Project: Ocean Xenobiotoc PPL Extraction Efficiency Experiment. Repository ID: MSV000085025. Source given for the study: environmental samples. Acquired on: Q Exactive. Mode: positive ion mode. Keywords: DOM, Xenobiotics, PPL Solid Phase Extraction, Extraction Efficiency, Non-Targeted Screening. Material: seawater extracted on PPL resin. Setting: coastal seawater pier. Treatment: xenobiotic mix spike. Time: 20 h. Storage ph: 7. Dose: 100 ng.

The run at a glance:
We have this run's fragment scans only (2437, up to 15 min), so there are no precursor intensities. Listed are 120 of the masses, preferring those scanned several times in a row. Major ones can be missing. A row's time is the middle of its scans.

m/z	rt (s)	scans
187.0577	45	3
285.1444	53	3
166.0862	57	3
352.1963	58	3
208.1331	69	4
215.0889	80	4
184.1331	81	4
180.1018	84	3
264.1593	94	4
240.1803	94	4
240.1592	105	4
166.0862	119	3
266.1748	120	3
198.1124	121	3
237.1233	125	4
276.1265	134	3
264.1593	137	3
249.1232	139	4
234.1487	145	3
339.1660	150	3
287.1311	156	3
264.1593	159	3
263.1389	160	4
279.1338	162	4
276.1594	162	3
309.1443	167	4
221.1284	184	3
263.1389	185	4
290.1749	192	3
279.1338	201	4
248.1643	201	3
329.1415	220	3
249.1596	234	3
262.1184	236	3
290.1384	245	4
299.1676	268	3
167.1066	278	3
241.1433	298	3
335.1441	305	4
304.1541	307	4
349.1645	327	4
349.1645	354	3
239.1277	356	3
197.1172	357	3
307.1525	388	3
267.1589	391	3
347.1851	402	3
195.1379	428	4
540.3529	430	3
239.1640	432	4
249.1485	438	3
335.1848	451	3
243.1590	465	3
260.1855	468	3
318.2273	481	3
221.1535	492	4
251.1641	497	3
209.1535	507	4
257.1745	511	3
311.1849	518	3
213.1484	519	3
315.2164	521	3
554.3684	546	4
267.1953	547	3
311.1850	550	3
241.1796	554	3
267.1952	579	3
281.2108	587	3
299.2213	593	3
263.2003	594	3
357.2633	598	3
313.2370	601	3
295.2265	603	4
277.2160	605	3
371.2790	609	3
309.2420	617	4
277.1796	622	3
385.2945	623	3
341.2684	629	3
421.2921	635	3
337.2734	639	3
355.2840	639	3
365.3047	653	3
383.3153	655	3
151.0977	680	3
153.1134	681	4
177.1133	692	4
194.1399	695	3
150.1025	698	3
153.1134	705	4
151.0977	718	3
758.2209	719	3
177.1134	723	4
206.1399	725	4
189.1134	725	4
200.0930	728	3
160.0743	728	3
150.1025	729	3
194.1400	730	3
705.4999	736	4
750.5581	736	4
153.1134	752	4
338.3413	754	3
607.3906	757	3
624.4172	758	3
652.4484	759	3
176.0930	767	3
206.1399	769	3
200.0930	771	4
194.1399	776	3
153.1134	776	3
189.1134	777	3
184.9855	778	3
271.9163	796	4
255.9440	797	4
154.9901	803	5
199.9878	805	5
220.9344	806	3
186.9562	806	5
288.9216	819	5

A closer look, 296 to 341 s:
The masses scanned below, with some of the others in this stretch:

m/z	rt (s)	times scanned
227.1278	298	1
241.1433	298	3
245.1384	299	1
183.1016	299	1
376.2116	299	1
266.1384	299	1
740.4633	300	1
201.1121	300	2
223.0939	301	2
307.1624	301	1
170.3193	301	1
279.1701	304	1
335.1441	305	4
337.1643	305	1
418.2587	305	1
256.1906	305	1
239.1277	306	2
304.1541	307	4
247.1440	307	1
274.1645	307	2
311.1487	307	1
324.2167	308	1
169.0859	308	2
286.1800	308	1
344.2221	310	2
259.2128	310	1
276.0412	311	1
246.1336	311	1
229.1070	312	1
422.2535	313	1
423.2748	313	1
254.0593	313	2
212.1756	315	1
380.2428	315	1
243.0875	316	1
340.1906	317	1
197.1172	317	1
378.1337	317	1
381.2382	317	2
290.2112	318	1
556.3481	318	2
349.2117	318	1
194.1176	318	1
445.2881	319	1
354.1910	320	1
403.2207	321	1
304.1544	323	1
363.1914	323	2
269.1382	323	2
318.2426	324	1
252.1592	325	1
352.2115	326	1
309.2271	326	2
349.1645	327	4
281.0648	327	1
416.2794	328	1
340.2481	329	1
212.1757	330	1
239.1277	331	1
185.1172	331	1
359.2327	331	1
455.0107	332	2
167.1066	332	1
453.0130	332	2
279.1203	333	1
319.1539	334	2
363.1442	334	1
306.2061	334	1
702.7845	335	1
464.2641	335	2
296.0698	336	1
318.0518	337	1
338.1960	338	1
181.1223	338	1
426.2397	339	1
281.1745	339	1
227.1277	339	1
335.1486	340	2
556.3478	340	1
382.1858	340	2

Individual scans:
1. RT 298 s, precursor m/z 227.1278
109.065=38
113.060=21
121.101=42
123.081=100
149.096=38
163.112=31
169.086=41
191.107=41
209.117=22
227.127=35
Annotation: The ion is C12H19O4+. Estimated probability 1.00.
Annotated peaks:
  109.065 C7H9O+
  113.060 C6H9O2+
  123.081 C8H11O+
  149.096 C10H13O+
  163.112 C11H15O+
  169.086 C9H13O3+
  191.107 C12H15O2+
  209.117 C12H17O3+
  227.127 precursor

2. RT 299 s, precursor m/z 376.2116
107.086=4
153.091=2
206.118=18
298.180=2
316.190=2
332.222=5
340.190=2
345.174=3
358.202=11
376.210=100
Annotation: The ion is C21H30NO5+. Estimated probability 1.00.
Annotated peaks:
  107.086 C8H11+
  153.091 C9H13O2+
  206.118 C12H16NO2+
  298.180 C19H24NO2+
  316.190 C19H26NO3+
  332.222 C20H30NO3+
  340.190 C21H26NO3+
  358.202 C21H28NO4+
  376.210 precursor

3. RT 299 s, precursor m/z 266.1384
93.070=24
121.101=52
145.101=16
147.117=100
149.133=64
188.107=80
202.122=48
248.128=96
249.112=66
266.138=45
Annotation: The ion is C14H20NO4+. Estimated probability 0.99.
Annotated peaks:
  93.070 C7H9+
  145.101 C11H13+
  147.117 C11H15+
  149.133 C11H17+
  188.107 C12H14NO+
  202.122 C13H16NO+
  248.128 C14H18NO3+
  249.112 C14H17O4+
  266.138 precursor

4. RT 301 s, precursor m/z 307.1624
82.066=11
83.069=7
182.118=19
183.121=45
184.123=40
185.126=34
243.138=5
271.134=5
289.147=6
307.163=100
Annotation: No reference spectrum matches. No confident formula. Small ions: 82.066 C5H8N+.

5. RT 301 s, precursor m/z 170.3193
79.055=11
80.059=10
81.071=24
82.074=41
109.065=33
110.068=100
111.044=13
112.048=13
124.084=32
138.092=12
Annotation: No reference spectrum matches. No confident formula.

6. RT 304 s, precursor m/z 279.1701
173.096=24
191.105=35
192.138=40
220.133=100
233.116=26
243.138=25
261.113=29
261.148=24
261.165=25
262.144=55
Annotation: The ion is C15H23N2O3+. Estimated probability 0.98.
Annotated peaks:
  173.096 C12H13O+
  192.138 C12H18NO+
  220.133 C13H18NO2+
  262.144 C15H20NO3+

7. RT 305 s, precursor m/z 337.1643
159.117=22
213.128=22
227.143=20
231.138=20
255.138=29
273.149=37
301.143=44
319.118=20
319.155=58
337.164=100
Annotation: Likely formula C18H24O6 ([M+H]+, ion C18H25O6+). Estimated probability 0.92.
Annotated peaks:
  159.117 C12H15+
  213.128 C15H17O+
  227.143 C16H19O+
  231.138 C15H19O2+
  255.138 C17H19O2+
  273.149 C17H21O3+
  301.143 C18H21O4+
  319.155 C18H23O5+
  337.164 precursor

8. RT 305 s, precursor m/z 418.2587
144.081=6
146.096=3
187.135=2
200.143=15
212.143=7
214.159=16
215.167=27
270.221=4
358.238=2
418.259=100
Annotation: Tentative composition C24H36NO5+. Estimated probability 0.89.
Annotated peaks:
  144.081 C10H10N+
  146.096 C10H12N+
  200.143 C14H18N+
  212.143 C15H18N+
  214.159 C15H20N+
  215.167 C15H21N+•
  270.221 C19H28N+
  358.238 C22H32NO3+
  418.259 precursor

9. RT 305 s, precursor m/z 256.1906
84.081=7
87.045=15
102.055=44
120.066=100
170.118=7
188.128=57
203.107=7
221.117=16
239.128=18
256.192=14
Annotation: The ion is C14H26NO3+. Estimated probability 0.99.
Annotated peaks:
  84.081 C5H10N+
  87.045 C4H7O2+
  102.055 C4H8NO2+
  120.066 C4H10NO3+
  170.118 C9H16NO2+
  188.128 C9H18NO3+
  256.192 precursor

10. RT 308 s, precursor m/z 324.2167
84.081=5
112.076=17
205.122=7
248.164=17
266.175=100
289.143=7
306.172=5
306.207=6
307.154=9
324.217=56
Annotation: The ion is C18H30NO4+. Estimated probability 0.96.
Annotated peaks:
  84.081 C5H10N+
  112.076 C6H10NO+
  205.122 C13H17O2+
  248.164 C15H22NO2+
  266.175 C15H24NO3+
  306.207 C18H28NO3+
  324.217 precursor

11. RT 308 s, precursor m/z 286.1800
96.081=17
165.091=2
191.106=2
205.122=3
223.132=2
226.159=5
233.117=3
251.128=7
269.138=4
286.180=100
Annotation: Tentative composition C18H24NO2+. Estimated probability 0.75.
Annotated peaks:
  96.081 C6H10N+
  165.091 C10H13O2+
  191.106 C12H15O2+
  205.122 C13H17O2+
  226.159 C16H20N+
  286.180 precursor

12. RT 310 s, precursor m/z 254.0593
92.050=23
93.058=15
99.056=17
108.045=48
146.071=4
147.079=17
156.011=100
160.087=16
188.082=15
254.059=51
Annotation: Likely formula C10H11N3O3S ([M+H]+, ion C10H12N3O3S+). Estimated probability 1.00. Class: Benzene and substituted derivatives.
Annotated peaks:
  92.050 C6H6N+
  93.058 C6H7N+•
  99.056 C4H7N2O+
  108.045 C6H6NO+
  146.071 C8H8N3+
  147.079 C8H9N3+•
  156.011 C6H6NO2S+
  160.087 C9H10N3+
  188.082 C10H10N3O+
  254.059 precursor

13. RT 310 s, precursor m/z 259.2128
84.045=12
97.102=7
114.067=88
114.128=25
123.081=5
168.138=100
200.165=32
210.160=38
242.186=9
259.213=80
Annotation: Likely formula C12H26N4O2 ([M+H]+, ion C12H27N4O2+). Estimated probability 0.84. Class: Carboxylic acids and derivatives.
Annotated peaks:
  84.045 C4H6NO+
  97.102 C7H13+
  114.067 C4H8N3O+
  114.128 C7H16N+
  123.081 C8H11O+
  168.138 C10H18NO+
  200.165 C11H22NO2+
  210.160 C11H20N3O+
  242.186 C12H24N3O2+
  259.213 precursor

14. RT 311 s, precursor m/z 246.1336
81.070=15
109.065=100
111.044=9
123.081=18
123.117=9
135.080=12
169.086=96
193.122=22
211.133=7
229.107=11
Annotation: Likely formula C11H16O5 ([M+NH4]+, ion C11H20NO5+). Estimated probability 0.99.
Annotated peaks:
  81.070 C6H9+
  109.065 C7H9O+
  111.044 C6H7O2+
  123.081 C8H11O+
  123.117 C9H15+
  135.080 C9H11O+
  169.086 C9H13O3+
  229.107 C11H17O5+

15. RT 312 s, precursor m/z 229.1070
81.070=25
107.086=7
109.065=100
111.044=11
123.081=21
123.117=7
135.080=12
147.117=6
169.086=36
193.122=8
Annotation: Appears at about the same time as scan 14, and the two masses fit one molecule, C11H16O5, as [M+NH4]+ there and [M+H]+ here. The ion is then C11H17O5+.
Annotated peaks:
  81.070 C6H9+
  107.086 C8H11+
  109.065 C7H9O+
  111.044 C6H7O2+
  123.081 C8H11O+
  123.117 C9H15+
  135.080 C9H11O+
  169.086 C9H13O3+

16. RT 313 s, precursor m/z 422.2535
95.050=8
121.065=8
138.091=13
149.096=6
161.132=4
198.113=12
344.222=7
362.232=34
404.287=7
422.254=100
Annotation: The ion is C23H36NO6+. Estimated probability 0.97.
Annotated peaks:
  95.050 C6H7O+
  121.065 C8H9O+
  138.091 C8H12NO+
  149.096 C10H13O+
  161.132 C12H17+
  198.113 C10H16NO3+
  344.222 C21H30NO3+
  362.232 C21H32NO4+
  422.254 precursor

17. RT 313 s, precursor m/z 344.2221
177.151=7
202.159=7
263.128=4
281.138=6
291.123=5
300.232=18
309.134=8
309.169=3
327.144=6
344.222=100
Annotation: The ion is C21H30NO3+. Estimated probability 0.94.
Annotated peaks:
  177.151 C12H19N+•
  202.159 C14H20N+
  300.232 C20H30NO+
  344.222 precursor

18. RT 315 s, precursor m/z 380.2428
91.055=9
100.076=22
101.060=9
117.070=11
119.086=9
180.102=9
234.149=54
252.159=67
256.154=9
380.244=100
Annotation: The ion is C21H34NO5+. Estimated probability 0.97.
Annotated peaks:
  91.055 C7H7+
  100.076 C5H10NO+
  101.060 C5H9O2+
  117.070 C9H9+
  119.086 C9H11+
  180.102 C10H14NO2+
  234.149 C14H20NO2+
  252.159 C14H22NO3+
  256.154 C13H22NO4+
  380.244 precursor

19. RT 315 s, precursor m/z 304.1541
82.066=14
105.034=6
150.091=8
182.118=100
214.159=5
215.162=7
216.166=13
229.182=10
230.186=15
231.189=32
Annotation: Likely formula C17H21NO4 ([M+H]+, ion C17H22NO4+). Estimated probability 1.00. Class: Benzene and substituted derivatives.
Annotated peaks:
  82.066 C5H8N+
  105.034 C7H5O+
  150.091 C9H12NO+
  182.118 C10H16NO2+
  214.159 C15H20N+
Possible structures for C17H21NO4 [M+H]+ (probability):
  Cocaine, COC(=O)C1C(OC(=O)c2ccccc2)CC2CCC1N2C: 0.14
  other: 0.86

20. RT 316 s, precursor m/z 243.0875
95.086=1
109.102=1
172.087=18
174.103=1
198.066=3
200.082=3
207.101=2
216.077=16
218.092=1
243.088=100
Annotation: C12H10N4O2, seen as [M+H]+; assigned to lumichrome, Cc1cc2nc3[nH]c(=O)[nH]c(=O)c3nc2cc1C. Estimated probability 0.90. Class: Pteridines and derivatives.
Annotated peaks:
  172.087 C10H10N3+
  198.066 C11H8N3O+
  200.082 C11H10N3O+
  216.077 C11H10N3O2+
  243.088 precursor
Possible structures for C12H10N4O2 [M+H]+ (probability):
  lumichrome, Cc1cc2nc3[nH]c(=O)[nH]c(=O)c3nc2cc1C: 0.90
  other: 0.10

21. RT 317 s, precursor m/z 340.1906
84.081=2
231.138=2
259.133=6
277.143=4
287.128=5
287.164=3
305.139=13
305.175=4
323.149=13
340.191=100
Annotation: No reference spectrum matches. No confident formula. Small ions: 84.081 C5H10N+. Possible markers: 84.081 (lysine or pipecolate immonium).

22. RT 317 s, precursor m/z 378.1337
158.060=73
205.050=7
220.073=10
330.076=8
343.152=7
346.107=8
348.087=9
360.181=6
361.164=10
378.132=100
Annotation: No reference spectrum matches. Candidate ion formulas, none certain: C22H20NO5+, score 0.55. Under C22H20NO5+: assigned ions: 348.087 C20H14NO5+, 330.076 C20H12NO4+, 205.050 C11H9O4+, 158.060 C10H8NO+.

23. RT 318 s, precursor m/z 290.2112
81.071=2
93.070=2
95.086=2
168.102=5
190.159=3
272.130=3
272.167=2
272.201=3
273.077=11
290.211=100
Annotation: Tentative composition C18H28NO2+. Estimated probability 0.89.
Annotated peaks:
  81.071 C6H9+
  93.070 C7H9+
  95.086 C7H11+
  168.102 C9H14NO2+
  190.159 C13H20N+
  272.201 C18H26NO+
  290.211 precursor

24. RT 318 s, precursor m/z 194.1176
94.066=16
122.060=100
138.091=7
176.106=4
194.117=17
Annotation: The ion is C11H16NO2+. Estimated probability 1.00.
Annotated peaks:
  94.066 C6H8N+
  122.060 C7H8NO+
  138.091 C8H12NO+
  176.106 C11H14NO+
  194.117 precursor

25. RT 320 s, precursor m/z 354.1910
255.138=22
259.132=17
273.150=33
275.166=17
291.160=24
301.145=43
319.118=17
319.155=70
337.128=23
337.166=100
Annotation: Likely formula C18H24O6 ([M+NH4]+, ion C18H28NO6+). Estimated probability 0.97.
Annotated peaks:
  255.138 C17H19O2+
  259.132 C16H19O3+
  273.150 C17H21O3+
  275.166 C17H23O3+
  291.160 C17H23O4+
  301.145 C18H21O4+
  319.155 C18H23O5+
  337.166 C18H25O6+

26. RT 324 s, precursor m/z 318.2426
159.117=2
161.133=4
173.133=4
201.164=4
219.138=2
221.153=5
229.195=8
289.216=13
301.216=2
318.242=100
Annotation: Likely formula C20H31NO2 ([M+H]+, ion C20H32NO2+). Estimated probability 0.79.
Annotated peaks:
  159.117 C12H15+
  161.133 C12H17+
  173.133 C13H17+
  201.164 C15H21+
  219.138 C14H19O2+
  221.153 C14H21O2+
  229.195 C17H25+
  289.216 C19H29O2+
  301.216 C20H29O2+
  318.242 precursor

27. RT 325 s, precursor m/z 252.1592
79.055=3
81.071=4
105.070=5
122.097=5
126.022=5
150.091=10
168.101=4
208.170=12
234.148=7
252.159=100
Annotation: The ion is C14H22NO3+. Estimated probability 0.98.
Annotated peaks:
  79.055 C6H7+
  81.071 C6H9+
  105.070 C8H9+
  122.097 C8H12N+
  150.091 C9H12NO+
  168.101 C9H14NO2+
  208.170 C13H22NO+
  252.159 precursor

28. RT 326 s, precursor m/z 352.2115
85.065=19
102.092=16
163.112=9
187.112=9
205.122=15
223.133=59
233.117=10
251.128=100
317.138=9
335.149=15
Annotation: The ion is C19H30NO5+. Estimated probability 1.00.
Annotated peaks:
  85.065 C5H9O+
  163.112 C11H15O+
  187.112 C13H15O+
  205.122 C13H17O2+
  223.133 C13H19O3+
  233.117 C14H17O3+
  251.128 C14H19O4+

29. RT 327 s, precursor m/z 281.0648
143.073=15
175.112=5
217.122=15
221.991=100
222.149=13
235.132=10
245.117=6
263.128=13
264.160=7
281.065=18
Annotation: The ion is C13H18BrN2+. Estimated probability 0.99.
Annotated peaks:
  143.073 C10H9N+•
  221.991 C10H9BrN+
  281.065 precursor
Possible structures for C13H18BrN2 [M]+ (probability):
  2-(5-bromo-1H-indol-3-yl)ethyl-trimethylazanium, C[N+](C)(C)CCc1c[nH]c2ccc(Br)cc12: 0.07
  C[N+](C)(C)CCc1c[nH]c2cc(Br)ccc12 (in silico): 0.06
  other: 0.87

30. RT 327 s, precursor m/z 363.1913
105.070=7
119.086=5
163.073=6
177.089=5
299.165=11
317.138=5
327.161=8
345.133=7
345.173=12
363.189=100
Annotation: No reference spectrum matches. No confident formula. Small ions: 119.086 C9H11+, 105.070 C8H9+.

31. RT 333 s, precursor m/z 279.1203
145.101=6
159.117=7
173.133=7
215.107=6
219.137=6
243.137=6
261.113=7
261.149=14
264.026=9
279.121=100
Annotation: The ion is C13H20NaO5+. This ion alone may not settle the call. Estimated probability 0.93.
Annotated peaks:
  145.101 C11H13+
  159.117 C12H15+
  279.121 precursor

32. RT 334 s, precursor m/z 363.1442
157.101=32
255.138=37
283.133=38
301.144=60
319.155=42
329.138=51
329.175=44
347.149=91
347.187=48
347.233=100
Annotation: The ion is C19H23O7+. Estimated probability 0.99.
Annotated peaks:
  157.101 C12H13+
  255.138 C17H19O2+
  283.133 C18H19O3+
  301.144 C18H21O4+
  319.155 C18H23O5+

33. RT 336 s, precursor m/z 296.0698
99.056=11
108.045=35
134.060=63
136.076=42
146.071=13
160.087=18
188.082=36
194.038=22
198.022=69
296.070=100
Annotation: C12H13N3O4S, seen as [M+H]+. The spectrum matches Acetyl-sulfamethoxazole, CC(=O)Nc1ccc(S(=O)(=O)Nc2cc(C)on2)cc1 (MSI level 2). Compound class: Benzene and substituted derivatives.
Annotated peaks:
  99.056 C4H7N2O+
  108.045 C6H6NO+
  134.060 C8H8NO+
  136.076 C8H10NO+
  146.071 C8H8N3+
  160.087 C9H10N3+
  188.082 C10H10N3O+
  194.038 C8H8N3OS+
  198.022 C8H8NO3S+
  296.070 precursor

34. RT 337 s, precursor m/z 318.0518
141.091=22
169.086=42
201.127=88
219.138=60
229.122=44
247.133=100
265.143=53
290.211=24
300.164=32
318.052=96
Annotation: Elutes with scan 33, and together they fit one molecule, C12H13N3O4S, as [M+H]+ there and [M+Na]+ here. The ion is then C12H13N3NaO4S+.

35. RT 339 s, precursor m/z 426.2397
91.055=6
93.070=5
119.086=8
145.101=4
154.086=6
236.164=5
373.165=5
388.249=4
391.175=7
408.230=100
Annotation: Tentative composition C23H37ClNO4+. Estimated probability 0.57.
Annotated peaks:
  91.055 C7H7+
  93.070 C7H9+
  119.086 C9H11+
  145.101 C11H13+
  154.086 C8H12NO2+
  236.164 C14H22NO2+
  408.230 C23H35ClNO3+
Possible structures for C23H36ClNO4 [M+H]+ (probability):
  CC(=CCC1CCCC2(CCCC2C(C)C=CC(O)C=C(Cl)CCO)N1)C(=O)O: 0.13
  other: 0.87

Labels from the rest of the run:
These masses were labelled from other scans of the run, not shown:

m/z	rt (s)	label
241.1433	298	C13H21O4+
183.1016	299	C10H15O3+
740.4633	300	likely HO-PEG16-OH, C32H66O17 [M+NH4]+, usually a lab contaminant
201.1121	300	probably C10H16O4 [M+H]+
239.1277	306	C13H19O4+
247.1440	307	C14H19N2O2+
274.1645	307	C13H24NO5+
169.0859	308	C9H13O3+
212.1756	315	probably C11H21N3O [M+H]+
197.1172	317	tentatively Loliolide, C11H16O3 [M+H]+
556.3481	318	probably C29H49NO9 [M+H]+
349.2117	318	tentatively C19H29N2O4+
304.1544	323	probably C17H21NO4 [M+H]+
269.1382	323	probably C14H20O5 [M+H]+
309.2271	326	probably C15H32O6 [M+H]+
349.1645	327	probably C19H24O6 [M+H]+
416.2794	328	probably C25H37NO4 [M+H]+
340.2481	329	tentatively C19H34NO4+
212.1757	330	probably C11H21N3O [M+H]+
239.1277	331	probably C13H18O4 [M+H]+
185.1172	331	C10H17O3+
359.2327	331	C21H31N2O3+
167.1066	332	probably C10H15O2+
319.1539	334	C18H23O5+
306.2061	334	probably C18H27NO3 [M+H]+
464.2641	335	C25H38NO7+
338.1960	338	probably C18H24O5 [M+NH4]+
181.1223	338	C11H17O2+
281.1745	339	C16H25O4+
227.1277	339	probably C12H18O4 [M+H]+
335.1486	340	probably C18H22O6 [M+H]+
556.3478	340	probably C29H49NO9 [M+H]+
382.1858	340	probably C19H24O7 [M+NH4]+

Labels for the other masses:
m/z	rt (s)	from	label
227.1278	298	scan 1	C12H19O4+
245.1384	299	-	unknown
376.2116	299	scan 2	C21H30NO5+
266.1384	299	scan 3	C14H20NO4+
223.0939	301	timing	probably [M+Na]+ of the molecule that gives 201.1121 (C10H16O4)
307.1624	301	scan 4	unknown
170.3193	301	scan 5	unknown
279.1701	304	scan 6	C15H23N2O3+
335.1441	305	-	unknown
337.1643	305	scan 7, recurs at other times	probably C18H24O6 [M+H]+ (perhaps background, or a peak's tail)
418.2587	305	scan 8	tentatively C24H36NO5+
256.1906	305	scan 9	C14H26NO3+
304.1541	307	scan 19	probably C17H21NO4 [M+H]+
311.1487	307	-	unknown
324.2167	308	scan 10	C18H30NO4+
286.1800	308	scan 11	tentatively C18H24NO2+
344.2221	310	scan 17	C21H30NO3+
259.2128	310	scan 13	probably C12H26N4O2 [M+H]+
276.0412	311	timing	probably [M+Na]+ of the molecule that gives 254.0593 (C10H11N3O3S)
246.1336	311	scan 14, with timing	probably [M+NH4]+ of the molecule that gives 229.1070 (C11H16O5)
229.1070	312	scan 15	probably C11H16O5 [M+H]+
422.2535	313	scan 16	C23H36NO6+
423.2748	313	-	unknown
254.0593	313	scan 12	probably C10H11N3O3S [M+H]+
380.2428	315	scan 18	C21H34NO5+
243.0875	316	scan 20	lumichrome, C12H10N4O2 [M+H]+
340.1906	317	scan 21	unknown
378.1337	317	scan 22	unknown
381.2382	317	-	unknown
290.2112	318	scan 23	tentatively C18H28NO2+
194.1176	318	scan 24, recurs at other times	C11H16NO2+ (perhaps background, or a peak's tail)
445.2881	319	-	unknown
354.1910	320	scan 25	probably C18H24O6 [M+NH4]+
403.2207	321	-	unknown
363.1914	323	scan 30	unknown
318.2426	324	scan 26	probably C20H31NO2 [M+H]+
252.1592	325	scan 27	C14H22NO3+
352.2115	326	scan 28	C19H30NO5+
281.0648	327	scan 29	C13H18BrN2+
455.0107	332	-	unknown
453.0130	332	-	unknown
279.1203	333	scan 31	probably C13H20NaO5+
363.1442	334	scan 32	C19H23O7+
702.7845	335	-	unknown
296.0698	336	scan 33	putatively Acetyl-sulfamethoxazole, C12H13N3O4S [M+H]+
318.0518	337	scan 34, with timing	probably [M+Na]+ of the molecule that gives 296.0698 (putatively Acetyl-sulfamethoxazole)
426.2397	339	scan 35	tentatively C23H37ClNO4+

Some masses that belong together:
- At 300 s, 2 masses probably come from one molecule, C10H16O4: 201.1121 [M+H]+ and 223.0939 [M+Na]+.
- At 312 s, 2 masses probably come from one molecule, C11H16O5: 229.1070 [M+H]+ and 246.1336 [M+NH4]+.
- At 313 s, 2 masses probably come from one molecule, C10H11N3O3S: 254.0593 [M+H]+ and 276.0412 [M+Na]+.
- At 336 s, 2 masses probably come from one molecule, putatively Acetyl-sulfamethoxazole (C12H13N3O4S): 296.0698 [M+H]+ and 318.0518 [M+Na]+.